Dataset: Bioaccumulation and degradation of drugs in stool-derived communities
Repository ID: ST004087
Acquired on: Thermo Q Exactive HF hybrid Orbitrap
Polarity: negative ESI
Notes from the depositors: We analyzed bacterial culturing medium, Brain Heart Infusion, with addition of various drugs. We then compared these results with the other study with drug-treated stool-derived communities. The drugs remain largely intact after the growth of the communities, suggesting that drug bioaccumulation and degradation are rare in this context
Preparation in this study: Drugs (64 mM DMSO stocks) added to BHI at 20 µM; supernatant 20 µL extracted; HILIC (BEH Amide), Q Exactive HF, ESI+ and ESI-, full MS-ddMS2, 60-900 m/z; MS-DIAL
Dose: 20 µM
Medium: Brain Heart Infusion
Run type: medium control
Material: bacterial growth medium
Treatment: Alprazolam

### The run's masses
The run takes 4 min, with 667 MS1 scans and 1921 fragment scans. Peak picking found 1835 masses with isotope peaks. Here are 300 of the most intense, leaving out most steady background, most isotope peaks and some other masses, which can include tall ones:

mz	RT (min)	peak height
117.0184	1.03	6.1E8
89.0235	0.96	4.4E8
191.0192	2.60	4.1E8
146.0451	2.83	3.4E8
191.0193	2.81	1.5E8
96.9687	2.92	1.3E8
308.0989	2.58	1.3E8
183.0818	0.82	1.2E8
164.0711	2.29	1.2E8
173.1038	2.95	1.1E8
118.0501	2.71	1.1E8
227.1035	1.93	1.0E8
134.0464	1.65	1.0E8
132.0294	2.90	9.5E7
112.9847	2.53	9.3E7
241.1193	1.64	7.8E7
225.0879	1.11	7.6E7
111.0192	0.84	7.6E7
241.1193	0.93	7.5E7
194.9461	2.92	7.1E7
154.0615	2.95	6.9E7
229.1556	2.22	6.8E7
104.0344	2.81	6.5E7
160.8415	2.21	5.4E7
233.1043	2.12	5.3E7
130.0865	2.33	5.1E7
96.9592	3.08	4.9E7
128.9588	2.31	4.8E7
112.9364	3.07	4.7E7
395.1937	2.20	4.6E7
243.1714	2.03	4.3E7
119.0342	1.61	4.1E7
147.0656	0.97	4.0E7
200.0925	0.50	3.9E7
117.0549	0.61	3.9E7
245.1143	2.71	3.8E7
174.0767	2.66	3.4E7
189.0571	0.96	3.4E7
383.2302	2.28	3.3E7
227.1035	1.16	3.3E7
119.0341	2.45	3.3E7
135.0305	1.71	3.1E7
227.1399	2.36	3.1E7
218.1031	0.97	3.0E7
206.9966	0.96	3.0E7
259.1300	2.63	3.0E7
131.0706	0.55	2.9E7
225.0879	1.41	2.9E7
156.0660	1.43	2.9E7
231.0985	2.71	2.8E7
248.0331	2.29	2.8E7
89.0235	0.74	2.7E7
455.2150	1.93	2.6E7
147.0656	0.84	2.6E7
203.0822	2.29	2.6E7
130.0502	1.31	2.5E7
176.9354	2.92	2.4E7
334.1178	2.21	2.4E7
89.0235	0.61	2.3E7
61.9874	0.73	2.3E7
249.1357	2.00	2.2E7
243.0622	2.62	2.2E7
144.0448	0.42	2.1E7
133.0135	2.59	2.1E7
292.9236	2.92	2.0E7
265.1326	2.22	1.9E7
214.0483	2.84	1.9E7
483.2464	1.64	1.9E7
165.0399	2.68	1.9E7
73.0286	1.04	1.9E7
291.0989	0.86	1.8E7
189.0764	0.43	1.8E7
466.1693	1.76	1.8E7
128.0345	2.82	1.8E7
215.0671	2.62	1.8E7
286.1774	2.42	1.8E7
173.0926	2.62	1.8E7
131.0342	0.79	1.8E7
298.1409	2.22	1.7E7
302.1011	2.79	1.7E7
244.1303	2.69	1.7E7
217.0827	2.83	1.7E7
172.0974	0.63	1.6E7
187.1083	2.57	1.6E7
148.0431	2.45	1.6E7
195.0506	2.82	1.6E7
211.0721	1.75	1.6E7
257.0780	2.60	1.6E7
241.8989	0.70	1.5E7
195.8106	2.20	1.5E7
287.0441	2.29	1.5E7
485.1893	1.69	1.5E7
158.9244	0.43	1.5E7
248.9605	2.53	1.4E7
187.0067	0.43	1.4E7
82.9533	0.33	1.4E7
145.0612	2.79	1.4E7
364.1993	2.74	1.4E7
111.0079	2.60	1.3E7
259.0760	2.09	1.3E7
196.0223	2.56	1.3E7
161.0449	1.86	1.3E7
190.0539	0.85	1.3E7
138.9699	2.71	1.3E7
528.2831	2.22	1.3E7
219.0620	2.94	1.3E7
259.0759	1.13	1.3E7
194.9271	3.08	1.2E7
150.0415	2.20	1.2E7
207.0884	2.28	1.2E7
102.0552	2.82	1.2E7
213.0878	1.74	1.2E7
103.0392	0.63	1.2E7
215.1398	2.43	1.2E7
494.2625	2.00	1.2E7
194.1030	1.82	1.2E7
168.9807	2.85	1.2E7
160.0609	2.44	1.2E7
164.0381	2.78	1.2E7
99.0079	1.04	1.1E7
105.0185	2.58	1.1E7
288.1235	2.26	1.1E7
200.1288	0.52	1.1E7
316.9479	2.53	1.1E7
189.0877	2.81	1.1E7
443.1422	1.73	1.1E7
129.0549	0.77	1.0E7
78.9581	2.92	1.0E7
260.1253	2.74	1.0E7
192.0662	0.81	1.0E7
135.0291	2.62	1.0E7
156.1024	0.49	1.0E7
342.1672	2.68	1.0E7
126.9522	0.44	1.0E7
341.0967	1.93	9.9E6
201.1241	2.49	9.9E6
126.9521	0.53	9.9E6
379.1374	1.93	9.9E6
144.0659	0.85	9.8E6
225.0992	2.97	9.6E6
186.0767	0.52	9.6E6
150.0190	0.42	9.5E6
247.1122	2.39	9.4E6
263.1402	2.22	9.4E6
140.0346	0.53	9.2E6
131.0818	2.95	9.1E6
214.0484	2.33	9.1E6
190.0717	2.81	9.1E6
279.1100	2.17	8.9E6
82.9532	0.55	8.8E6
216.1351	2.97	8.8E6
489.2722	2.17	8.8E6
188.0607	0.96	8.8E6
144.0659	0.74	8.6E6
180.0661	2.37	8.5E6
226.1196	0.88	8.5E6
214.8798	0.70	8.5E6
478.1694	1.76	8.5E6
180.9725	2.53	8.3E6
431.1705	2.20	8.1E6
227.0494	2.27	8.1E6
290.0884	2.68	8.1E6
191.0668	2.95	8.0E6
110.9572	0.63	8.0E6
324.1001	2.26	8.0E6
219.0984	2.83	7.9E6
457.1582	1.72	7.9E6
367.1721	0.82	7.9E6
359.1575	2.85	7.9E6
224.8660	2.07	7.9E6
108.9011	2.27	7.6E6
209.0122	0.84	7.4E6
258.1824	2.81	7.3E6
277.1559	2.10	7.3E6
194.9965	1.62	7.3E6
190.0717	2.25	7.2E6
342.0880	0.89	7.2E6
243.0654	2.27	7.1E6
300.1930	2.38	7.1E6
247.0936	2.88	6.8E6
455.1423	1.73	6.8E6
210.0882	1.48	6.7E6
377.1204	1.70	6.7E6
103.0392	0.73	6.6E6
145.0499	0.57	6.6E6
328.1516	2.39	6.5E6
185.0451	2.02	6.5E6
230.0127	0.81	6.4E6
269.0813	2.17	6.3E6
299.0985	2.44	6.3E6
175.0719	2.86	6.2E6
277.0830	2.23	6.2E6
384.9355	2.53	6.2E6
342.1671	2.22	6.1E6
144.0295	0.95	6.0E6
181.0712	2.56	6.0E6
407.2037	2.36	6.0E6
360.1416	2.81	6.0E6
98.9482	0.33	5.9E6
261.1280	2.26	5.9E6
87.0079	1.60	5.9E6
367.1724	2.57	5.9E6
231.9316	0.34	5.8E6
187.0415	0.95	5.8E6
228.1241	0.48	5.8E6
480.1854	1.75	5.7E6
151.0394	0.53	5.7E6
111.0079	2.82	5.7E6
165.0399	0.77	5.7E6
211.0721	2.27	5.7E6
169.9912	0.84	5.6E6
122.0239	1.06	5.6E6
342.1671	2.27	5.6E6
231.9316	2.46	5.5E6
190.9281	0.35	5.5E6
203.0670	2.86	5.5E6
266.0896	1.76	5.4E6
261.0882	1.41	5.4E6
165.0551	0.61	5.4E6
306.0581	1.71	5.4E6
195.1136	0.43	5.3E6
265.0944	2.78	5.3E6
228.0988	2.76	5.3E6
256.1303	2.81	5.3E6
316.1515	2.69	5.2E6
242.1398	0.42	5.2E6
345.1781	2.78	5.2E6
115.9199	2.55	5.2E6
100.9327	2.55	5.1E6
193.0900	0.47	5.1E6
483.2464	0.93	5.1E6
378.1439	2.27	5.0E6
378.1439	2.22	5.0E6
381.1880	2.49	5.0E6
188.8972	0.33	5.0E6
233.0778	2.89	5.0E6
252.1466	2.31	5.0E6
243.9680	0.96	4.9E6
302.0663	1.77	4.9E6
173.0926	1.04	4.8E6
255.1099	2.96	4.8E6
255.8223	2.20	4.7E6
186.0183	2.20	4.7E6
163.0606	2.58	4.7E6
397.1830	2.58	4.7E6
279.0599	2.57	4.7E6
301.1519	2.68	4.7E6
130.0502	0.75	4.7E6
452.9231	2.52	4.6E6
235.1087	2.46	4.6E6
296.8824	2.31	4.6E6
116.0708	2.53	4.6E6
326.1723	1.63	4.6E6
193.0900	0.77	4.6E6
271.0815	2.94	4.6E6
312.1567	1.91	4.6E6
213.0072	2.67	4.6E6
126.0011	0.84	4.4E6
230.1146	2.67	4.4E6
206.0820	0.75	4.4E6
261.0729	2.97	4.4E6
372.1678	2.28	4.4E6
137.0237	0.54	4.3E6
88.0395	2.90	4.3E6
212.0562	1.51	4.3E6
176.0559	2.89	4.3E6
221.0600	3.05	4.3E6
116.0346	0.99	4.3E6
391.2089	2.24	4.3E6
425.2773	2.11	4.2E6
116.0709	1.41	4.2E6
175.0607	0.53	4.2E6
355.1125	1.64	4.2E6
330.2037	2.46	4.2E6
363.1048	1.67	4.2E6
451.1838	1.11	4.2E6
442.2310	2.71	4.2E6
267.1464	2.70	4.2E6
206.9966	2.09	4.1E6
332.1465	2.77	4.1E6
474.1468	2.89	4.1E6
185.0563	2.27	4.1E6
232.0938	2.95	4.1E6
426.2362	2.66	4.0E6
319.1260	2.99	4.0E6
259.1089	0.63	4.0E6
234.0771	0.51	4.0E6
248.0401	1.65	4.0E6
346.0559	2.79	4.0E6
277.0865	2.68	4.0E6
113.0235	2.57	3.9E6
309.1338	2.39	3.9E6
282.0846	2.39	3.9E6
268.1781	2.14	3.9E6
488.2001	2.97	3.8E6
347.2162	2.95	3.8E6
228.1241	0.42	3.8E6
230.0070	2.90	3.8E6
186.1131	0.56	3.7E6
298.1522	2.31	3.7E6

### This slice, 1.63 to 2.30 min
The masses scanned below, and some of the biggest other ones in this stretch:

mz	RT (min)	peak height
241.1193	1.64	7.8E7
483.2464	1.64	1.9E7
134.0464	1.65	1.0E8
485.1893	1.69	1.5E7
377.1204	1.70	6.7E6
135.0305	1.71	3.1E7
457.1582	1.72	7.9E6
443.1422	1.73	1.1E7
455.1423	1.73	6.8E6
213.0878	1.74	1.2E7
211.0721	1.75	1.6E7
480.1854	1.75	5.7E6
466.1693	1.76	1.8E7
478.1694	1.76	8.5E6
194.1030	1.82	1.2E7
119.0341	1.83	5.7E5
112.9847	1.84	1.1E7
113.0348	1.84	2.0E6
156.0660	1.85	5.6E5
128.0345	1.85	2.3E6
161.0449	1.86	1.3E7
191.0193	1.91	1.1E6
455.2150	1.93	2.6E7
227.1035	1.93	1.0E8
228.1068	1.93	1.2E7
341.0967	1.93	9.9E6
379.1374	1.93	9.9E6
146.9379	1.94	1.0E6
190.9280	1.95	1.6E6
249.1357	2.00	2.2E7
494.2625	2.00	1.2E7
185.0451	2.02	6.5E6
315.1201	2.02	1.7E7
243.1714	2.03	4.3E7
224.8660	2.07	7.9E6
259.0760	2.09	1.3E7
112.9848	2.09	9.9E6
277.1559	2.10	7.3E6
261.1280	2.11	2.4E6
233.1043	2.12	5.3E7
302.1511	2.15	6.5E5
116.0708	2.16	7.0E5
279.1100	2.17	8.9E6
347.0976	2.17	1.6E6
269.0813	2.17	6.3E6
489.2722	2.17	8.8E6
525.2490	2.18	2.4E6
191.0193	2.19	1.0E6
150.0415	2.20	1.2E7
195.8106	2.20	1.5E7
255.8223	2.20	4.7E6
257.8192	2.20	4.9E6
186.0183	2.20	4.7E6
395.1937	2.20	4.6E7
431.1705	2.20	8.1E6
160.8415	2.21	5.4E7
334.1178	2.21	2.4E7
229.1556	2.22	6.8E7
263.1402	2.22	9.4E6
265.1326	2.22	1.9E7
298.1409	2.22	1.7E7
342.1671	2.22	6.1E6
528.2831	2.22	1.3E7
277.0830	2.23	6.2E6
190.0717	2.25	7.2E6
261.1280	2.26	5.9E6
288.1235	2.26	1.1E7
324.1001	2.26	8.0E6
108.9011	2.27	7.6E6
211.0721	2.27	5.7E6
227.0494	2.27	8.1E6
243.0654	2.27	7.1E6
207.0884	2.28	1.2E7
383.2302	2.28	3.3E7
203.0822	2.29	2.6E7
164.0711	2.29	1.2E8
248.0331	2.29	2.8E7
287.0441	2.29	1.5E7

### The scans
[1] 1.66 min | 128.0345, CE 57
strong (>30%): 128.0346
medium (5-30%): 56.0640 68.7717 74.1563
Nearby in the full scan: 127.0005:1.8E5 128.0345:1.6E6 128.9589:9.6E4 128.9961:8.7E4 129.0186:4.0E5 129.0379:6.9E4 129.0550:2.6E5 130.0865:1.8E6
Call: Best ion formula, uncertain: C5H6NO3-. This scan alone may not settle the call.

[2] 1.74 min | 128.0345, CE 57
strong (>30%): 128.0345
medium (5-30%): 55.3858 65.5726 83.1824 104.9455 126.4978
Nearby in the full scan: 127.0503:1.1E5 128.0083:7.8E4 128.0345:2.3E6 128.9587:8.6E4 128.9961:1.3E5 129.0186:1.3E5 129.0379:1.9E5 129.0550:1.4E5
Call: Composition C5H6NO3-; not identified further. This scan alone may not settle the call.

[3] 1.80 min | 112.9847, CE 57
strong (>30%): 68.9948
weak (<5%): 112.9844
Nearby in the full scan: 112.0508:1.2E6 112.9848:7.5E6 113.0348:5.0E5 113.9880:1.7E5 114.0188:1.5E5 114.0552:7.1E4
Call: Likely Trifluoroacetic acid, O=C(O)C(F)(F)F (C2HF3O2, [M-H]-). This scan alone may not settle the call. Confidence 0.77.
Chance of each structure for C2HF3O2 [M-H]-:
  Trifluoroacetic acid, O=C(O)C(F)(F)F: 0.77
  none of these: 0.23
Peak formulas, by exact mass:
  112.9844 precursor
  68.9948 CF3- loss of CO2

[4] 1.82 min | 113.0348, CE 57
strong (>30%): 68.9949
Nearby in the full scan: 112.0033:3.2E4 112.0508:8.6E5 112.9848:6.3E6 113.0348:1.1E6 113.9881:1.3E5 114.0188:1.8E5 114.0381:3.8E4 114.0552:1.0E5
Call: Composition C4H5N2O2-; not identified further. May be an in-source fragment. Much of the strong signal is not assigned to this ion. The spectrum may be mixed.

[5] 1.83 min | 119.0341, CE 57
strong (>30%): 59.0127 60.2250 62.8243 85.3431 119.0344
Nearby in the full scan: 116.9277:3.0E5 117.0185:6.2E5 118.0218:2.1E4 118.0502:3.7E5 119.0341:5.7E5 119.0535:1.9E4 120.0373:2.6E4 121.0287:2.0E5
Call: Composition C4H7O4-; not identified further. This scan alone may not settle the call.

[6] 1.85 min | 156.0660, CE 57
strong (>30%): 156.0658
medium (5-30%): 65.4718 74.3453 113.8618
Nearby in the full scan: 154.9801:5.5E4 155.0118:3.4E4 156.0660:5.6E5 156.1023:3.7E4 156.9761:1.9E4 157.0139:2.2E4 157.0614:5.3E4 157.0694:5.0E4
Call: Best ion formula, uncertain: C7H10NO3-. This scan alone may not settle the call.

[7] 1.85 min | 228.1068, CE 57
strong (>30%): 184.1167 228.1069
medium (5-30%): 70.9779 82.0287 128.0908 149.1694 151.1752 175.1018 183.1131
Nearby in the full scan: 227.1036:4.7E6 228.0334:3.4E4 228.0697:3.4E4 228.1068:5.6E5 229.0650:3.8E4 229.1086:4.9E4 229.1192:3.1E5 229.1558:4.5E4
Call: Composition C10H15N2O4-; not identified further. The selected precursor is its M+1 isotope peak.

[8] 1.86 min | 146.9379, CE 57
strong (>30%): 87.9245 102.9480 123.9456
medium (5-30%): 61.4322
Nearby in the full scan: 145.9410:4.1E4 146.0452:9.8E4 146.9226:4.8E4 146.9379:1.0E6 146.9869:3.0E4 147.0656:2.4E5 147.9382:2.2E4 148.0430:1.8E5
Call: Reads as iron adduct ion (FeC2H3O4-). Confidence 0.96.

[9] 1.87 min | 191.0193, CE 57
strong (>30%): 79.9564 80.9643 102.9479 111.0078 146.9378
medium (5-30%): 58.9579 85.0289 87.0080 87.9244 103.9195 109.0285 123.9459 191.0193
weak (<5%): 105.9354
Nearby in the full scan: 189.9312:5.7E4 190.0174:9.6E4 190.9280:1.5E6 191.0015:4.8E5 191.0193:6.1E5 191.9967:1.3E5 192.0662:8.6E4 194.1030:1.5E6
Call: Composition C6H7O7-; not identified further. Much of the strong signal is not assigned to this ion. The spectrum may be mixed.

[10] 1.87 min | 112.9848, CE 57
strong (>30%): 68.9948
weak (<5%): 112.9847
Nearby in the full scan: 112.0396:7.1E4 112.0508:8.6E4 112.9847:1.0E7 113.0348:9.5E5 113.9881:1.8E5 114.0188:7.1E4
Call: Likely Trifluoroacetic acid, O=C(O)C(F)(F)F (C2HF3O2, [M-H]-). Confidence 0.77. Class: Carboxylic acids and derivatives. This scan alone may not settle the call.
Chance of each structure for C2HF3O2 [M-H]-:
  Trifluoroacetic acid, O=C(O)C(F)(F)F: 0.77
  none of these: 0.23
Peak formulas, by exact mass:
  112.9847 precursor
  68.9948 CF3- loss of CO2

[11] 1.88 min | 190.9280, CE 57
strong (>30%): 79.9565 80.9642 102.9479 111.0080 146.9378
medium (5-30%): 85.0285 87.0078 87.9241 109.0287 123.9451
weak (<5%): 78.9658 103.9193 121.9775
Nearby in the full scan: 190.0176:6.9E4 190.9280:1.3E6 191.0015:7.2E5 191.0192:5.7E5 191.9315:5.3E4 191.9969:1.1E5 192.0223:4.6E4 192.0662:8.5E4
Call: Likely inorganic or metal-containing ion. Confidence 0.80. The spectrum may be mixed.

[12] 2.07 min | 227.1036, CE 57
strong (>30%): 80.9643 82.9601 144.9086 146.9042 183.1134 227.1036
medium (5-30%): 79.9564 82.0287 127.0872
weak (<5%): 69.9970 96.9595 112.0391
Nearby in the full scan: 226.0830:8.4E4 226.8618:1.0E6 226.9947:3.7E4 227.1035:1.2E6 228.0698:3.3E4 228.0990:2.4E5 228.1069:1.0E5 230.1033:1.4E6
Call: Composition C10H15N2O4-; not identified further. Much of the strong signal is not assigned to this ion.

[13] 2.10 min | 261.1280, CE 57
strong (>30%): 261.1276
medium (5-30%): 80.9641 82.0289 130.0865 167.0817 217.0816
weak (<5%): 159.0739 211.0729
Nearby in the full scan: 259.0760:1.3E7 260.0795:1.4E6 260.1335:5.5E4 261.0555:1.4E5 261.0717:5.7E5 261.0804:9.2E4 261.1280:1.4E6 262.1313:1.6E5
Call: Best ion formula, uncertain: C11H21N2O3S-. Confidence 0.64.
Chance of each structure for C11H22N2O3S [M-H]-:
  methionylisoleucine, CCC(C)C(NC(=O)C(N)CCSC)C(=O)O: 0.15
  Met-Leu, CSCCC(N)C(=O)NC(CC(C)C)C(=O)O: 0.07
  none of these: 0.78
Peak formulas, by exact mass:
  261.1276 precursor
  167.0817 C8H11N2O2-
  130.0865 C6H12NO2-
  82.0289 C4H4NO-
  80.9641 HO3S-

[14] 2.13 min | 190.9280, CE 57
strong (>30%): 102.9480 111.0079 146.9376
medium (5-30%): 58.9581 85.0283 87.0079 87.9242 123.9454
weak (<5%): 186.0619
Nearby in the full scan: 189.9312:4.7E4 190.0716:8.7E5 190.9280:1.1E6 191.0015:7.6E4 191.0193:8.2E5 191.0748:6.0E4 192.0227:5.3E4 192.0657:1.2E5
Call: Likely inorganic or metal-containing ion. Confidence 0.80.

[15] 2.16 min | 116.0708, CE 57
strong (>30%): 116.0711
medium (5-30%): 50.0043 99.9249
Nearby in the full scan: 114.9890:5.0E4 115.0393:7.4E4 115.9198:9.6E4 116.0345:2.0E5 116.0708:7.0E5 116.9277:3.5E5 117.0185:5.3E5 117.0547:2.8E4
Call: Composition C5H10NO2-; not identified further. This scan alone may not settle the call.

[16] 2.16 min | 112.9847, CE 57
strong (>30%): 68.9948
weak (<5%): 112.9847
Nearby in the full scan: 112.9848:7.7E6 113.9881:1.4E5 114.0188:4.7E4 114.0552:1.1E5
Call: Likely Trifluoroacetic acid, O=C(O)C(F)(F)F (C2HF3O2, [M-H]-). This scan alone may not settle the call. Confidence 0.77.
Chance of each structure for C2HF3O2 [M-H]-:
  Trifluoroacetic acid, O=C(O)C(F)(F)F: 0.77
  none of these: 0.23
Peak formulas, by exact mass:
  112.9847 precursor
  68.9948 CF3- loss of CO2

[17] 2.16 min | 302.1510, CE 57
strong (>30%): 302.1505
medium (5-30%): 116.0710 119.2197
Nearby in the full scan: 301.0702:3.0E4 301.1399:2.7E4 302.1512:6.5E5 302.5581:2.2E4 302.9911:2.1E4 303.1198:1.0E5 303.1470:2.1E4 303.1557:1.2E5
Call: Ion C16H20N3O3-, likely [M-H]- of C16H21N3O3; structure open. This scan alone may not settle the call. Confidence 0.85.
Chance of each structure for C16H21N3O3 [M-H]-:
  tryptophylvaline, CC(C)C(NC(=O)C(N)Cc1c[nH]c2ccccc12)C(=O)O: 0.30
  Val-trp, CC(C)C(N)C(=O)NC(Cc1c[nH]c2ccccc12)C(=O)O: 0.12
  CC(C)C(N)C(=O)OC(=O)C(N)Cc1c[nH]c2ccccc12: 0.08
  CCCN(CC(=O)O)C(=O)C(N)Cc1c[nH]c2ccccc12: 0.06
  CN(C(=O)C(N)Cc1c[nH]c2ccccc12)C(C)(C)C(=O)O: 0.05
  none of these: 0.39
Peak formulas, by exact mass:
  302.1505 precursor
  116.0710 C5H10NO2-

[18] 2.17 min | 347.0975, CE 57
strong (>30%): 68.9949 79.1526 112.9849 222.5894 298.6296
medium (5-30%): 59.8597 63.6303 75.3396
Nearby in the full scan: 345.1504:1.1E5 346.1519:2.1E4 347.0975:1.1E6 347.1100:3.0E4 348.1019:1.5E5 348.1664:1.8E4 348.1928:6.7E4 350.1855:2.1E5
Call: Best ion formula, uncertain: C13H16N4NaO6-. This ion alone may not settle the call. Confidence 0.75.
Peak formulas, by exact mass:
  112.9849 C2H2NaO4-
  68.9949 CH2NaO2-

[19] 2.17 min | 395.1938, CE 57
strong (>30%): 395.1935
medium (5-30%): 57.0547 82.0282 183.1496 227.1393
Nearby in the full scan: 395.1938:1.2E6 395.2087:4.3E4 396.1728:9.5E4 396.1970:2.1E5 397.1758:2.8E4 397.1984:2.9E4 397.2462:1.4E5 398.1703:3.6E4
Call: Ion C18H27N4O6-, likely [M-H]- of C18H28N4O6; structure open. This scan alone may not settle the call. Confidence 0.93.
Chance of each structure for C18H28N4O6 [M-H]-:
  CCC(C)C(NC(=O)C1CCCN1C(=O)CNC(=O)C1CCC(=O)N1)C(=O)O (in silico): 0.08
  CC(C)CC(NC(=O)C1CCCN1C(=O)CNC(=O)C1CCC(=O)N1)C(=O)O (in silico): 0.07
  none of these: 0.85
Peak formulas, by exact mass:
  395.1935 precursor
  227.1393 C11H19N2O3-
  183.1496 C10H19N2O-

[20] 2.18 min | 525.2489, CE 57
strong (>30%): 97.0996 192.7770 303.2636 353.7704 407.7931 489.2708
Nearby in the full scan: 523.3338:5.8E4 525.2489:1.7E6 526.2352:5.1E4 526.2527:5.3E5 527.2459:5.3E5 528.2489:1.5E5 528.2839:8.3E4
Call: Best ion formula, uncertain: C25H38ClN4O6-. This ion alone may not settle the call.

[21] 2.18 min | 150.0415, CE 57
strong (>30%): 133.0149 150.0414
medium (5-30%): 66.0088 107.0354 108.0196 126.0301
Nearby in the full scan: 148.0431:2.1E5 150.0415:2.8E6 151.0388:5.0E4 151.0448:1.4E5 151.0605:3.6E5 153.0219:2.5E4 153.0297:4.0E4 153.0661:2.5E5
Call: guanine, C5H5N5O, [M-H]-, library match (level 2). SMILES N=c1nc(O)c2nc[nH]c2[nH]1.
Peak formulas, by exact mass:
  150.0414 precursor
  108.0196 C4H2N3O- loss of CH2N2
  107.0354 C4H3N4- loss of HNCO

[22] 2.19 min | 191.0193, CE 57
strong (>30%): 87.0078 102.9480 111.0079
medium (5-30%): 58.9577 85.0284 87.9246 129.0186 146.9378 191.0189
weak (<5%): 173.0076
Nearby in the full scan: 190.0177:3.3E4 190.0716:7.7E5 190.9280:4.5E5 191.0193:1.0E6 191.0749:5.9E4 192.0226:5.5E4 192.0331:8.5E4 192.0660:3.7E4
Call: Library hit: Citric acid; C6H8O7; [M-H]-; C(O)(CC(=O)O)(CC(=O)O)C(=O)O.
Peak formulas, by exact mass:
  191.0189 precursor
  173.0076 C6H5O6- loss of H2O
  129.0186 C5H5O4- loss of CH2O3
  111.0079 C5H3O3- loss of CH4O4
  87.0078 C3H3O3-
  85.0284 C4H5O2-

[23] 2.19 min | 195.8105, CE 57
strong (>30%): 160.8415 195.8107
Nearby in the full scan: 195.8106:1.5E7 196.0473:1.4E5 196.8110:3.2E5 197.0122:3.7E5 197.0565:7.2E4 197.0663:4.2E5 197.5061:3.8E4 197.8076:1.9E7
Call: Likely inorganic or metal-containing ion. Confidence 0.80.

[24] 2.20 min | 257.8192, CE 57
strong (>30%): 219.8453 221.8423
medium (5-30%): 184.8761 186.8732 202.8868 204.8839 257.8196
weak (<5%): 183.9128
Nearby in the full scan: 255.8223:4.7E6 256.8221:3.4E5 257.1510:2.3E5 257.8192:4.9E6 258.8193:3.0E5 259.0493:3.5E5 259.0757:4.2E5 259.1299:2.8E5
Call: Likely inorganic or metal-containing ion. Confidence 0.80.

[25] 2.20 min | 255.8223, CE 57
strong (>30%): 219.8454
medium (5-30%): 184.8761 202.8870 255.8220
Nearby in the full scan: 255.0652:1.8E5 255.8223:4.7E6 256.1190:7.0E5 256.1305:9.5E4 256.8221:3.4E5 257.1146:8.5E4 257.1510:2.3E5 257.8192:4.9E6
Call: Likely inorganic or metal-containing ion. Confidence 0.80.

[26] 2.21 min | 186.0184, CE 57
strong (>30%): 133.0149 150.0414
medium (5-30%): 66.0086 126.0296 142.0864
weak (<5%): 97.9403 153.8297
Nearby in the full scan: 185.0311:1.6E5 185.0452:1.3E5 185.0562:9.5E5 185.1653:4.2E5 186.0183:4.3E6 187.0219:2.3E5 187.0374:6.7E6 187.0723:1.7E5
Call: Comes out with scan 21, and together they fit one molecule, C5H5N5O, as [M-H]- there and [M+Cl]- here. Likely guanine, Nc1nc(O)c2[nH]cnc2n1 (C5H5N5O, [M+Cl]-). Confidence 0.86.
Chance of each structure for C5H5N5O [M+Cl]-:
  guanine, Nc1nc(O)c2[nH]cnc2n1: 0.86
  none of these: 0.14
Peak formulas, by exact mass:
  150.0414 C5H4N5O- loss of HCl

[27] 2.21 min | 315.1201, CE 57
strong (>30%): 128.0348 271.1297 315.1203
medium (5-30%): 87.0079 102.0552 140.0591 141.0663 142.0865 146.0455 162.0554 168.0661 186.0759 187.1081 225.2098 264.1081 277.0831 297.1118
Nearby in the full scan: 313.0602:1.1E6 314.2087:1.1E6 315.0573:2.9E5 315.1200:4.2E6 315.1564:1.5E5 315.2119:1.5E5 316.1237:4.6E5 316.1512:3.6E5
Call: Composition C13H19N2O7-; not identified further. Confidence 1.00.
Peak formulas, by exact mass:
  315.1203 precursor
  271.1297 C12H19N2O5- loss of CO2
  187.1081 C8H15N2O3-
  186.0759 C8H12NO4-
  168.0661 C8H10NO3-
  162.0554 C9H8NO2-
  146.0455 C5H8NO4-
  142.0865 C7H12NO2-
  141.0663 C6H9N2O2-
  128.0348 C5H6NO3-
  102.0552 C4H8NO2-
  87.0079 C3H3O3-

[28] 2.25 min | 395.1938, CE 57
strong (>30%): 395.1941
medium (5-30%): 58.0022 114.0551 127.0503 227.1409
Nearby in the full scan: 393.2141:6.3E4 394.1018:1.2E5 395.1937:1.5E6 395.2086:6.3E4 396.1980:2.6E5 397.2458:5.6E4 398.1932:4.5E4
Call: Ion C18H27N4O6-, likely [M-H]- of C18H28N4O6; structure open. This scan alone may not settle the call. Confidence 0.93.
Chance of each structure for C18H28N4O6 [M-H]-:
  CCC(C)C(NC(=O)C1CCCN1C(=O)CNC(=O)C1CCC(=O)N1)C(=O)O (in silico): 0.08
  CC(C)CC(NC(=O)C1CCCN1C(=O)CNC(=O)C1CCC(=O)N1)C(=O)O (in silico): 0.07
  none of these: 0.85
Peak formulas, by exact mass:
  395.1941 precursor
  127.0503 C5H7N2O2-
  114.0551 C5H8NO2-

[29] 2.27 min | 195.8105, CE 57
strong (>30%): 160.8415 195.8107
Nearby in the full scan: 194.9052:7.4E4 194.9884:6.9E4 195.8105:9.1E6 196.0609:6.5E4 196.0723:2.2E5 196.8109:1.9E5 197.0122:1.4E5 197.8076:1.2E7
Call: Likely inorganic or metal-containing ion. This scan alone may not settle the call. Confidence 0.78.

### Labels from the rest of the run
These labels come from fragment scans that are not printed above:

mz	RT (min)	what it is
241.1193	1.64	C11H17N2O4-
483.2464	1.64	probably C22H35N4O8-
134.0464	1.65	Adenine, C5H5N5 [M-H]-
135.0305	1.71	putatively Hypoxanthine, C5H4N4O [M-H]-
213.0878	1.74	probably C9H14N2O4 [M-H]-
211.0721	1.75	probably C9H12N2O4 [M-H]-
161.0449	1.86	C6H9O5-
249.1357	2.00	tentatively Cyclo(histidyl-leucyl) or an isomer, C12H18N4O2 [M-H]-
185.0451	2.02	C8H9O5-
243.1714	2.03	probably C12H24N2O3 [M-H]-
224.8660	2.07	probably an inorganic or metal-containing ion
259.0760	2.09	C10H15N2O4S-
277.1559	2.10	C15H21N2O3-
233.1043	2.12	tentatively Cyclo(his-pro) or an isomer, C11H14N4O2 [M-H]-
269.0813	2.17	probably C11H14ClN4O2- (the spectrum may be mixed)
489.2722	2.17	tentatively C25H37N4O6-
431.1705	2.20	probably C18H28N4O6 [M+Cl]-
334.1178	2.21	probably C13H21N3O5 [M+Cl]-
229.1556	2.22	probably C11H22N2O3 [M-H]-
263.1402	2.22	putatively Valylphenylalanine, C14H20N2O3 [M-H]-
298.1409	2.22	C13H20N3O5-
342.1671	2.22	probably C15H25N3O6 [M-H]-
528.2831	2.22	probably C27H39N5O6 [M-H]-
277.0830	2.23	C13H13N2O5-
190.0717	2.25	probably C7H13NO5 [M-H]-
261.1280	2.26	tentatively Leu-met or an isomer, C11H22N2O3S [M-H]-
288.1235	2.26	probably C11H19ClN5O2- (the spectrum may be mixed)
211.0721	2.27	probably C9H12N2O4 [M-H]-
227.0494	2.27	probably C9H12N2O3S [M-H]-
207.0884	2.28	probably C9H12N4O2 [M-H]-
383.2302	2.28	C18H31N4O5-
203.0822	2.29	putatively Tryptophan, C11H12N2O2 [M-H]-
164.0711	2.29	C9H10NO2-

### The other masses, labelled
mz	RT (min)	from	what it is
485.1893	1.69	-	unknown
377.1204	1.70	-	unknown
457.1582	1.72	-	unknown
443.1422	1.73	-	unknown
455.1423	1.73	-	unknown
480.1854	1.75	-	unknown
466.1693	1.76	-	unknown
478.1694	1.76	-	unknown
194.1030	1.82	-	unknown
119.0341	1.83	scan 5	probably C4H7O4-
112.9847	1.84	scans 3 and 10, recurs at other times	likely Trifluoroacetic acid, C2HF3O2 [M-H]-, usually a lab contaminant (perhaps background, or a peak's tail)
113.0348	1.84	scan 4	probably C4H5N2O2- (the spectrum may be mixed)
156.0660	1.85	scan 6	tentatively C7H10NO3-
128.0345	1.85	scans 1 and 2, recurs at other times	tentatively C5H6NO3- (perhaps background, or a peak's tail)
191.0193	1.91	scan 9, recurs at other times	probably C6H7O7- (the spectrum may be mixed) (perhaps background, or a peak's tail)
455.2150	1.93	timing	probably [2M-H]- of the molecule that gives 227.1035 (C10H16N2O4)
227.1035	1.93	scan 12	probably C10H15N2O4- (the spectrum may be mixed), which with 341.0967 and 455.2150 fits [M-H]- of C10H16N2O4
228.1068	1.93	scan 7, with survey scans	probably an isotope peak of 227.1035
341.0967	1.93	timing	probably [M+CF3COO]- of the molecule that gives 227.1035 (C10H16N2O4)
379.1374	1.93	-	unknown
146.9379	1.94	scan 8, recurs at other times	probably an iron adduct ion (perhaps background, or a peak's tail)
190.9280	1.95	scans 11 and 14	probably an inorganic or metal-containing ion
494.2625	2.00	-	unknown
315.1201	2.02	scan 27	C13H19N2O7-
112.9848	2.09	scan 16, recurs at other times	likely Trifluoroacetic acid, C2HF3O2 [M-H]-, usually a lab contaminant (perhaps background, or a peak's tail)
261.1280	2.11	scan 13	tentatively C11H21N2O3S-
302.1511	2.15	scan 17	probably C16H21N3O3 [M-H]-
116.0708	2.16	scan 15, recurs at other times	probably C5H10NO2- (perhaps background, or a peak's tail)
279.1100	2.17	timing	probably [M+HCOO]- of the molecule that gives 269.0813 (C11H14N4O2)
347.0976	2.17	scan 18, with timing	tentatively C13H16N4NaO6-, though it may just be [M+CF3COO]- of the molecule that gives 269.0813 (C11H14N4O2)
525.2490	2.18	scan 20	tentatively C25H38ClN4O6-
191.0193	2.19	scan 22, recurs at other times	putatively Citric acid, C6H8O7 [M-H]- (perhaps background, or a peak's tail)
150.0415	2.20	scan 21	putatively guanine, C5H5N5O [M-H]-
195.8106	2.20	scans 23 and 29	probably an inorganic or metal-containing ion
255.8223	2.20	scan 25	probably an inorganic or metal-containing ion
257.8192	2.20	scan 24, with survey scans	probably an isotope peak of 255.8223
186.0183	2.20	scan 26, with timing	probably [M+Cl]- of the molecule that gives 150.0415 (putatively guanine)
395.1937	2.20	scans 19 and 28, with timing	probably [M-H]- of the molecule that gives 431.1705 (C18H28N4O6)
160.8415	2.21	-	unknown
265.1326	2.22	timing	probably [M+Cl]- of the molecule that gives 229.1556 (C11H22N2O3)
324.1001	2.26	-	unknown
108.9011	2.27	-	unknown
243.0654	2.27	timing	probably [M+Cl]- of the molecule that gives 207.0884 (C9H12N4O2)
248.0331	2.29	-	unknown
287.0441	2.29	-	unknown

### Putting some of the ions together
- At 1.93 min, 3 masses probably come from one molecule, C10H16N2O4: 227.1035 [M-H]-, 341.0967 [M+CF3COO]- and 455.2150 [2M-H]-.
- At 2.17 min, 2 masses probably come from one molecule, C11H14N4O2: 269.0813 [M+Cl]- and 279.1100 [M+HCOO]-.
- At 2.20 min, 2 masses probably come from one molecule, putatively guanine (C5H5N5O): 150.0415 [M-H]- and 186.0183 [M+Cl]-.
- At 2.20 min, 2 masses probably come from one molecule, C18H28N4O6: 431.1705 [M+Cl]- and 395.1937 [M-H]-.
- At 2.22 min, 2 masses probably come from one molecule, C11H22N2O3: 229.1556 [M-H]- and 265.1326 [M+Cl]-.
- At 2.28 min, 2 masses probably come from one molecule, C9H12N4O2: 207.0884 [M-H]- and 243.0654 [M+Cl]-.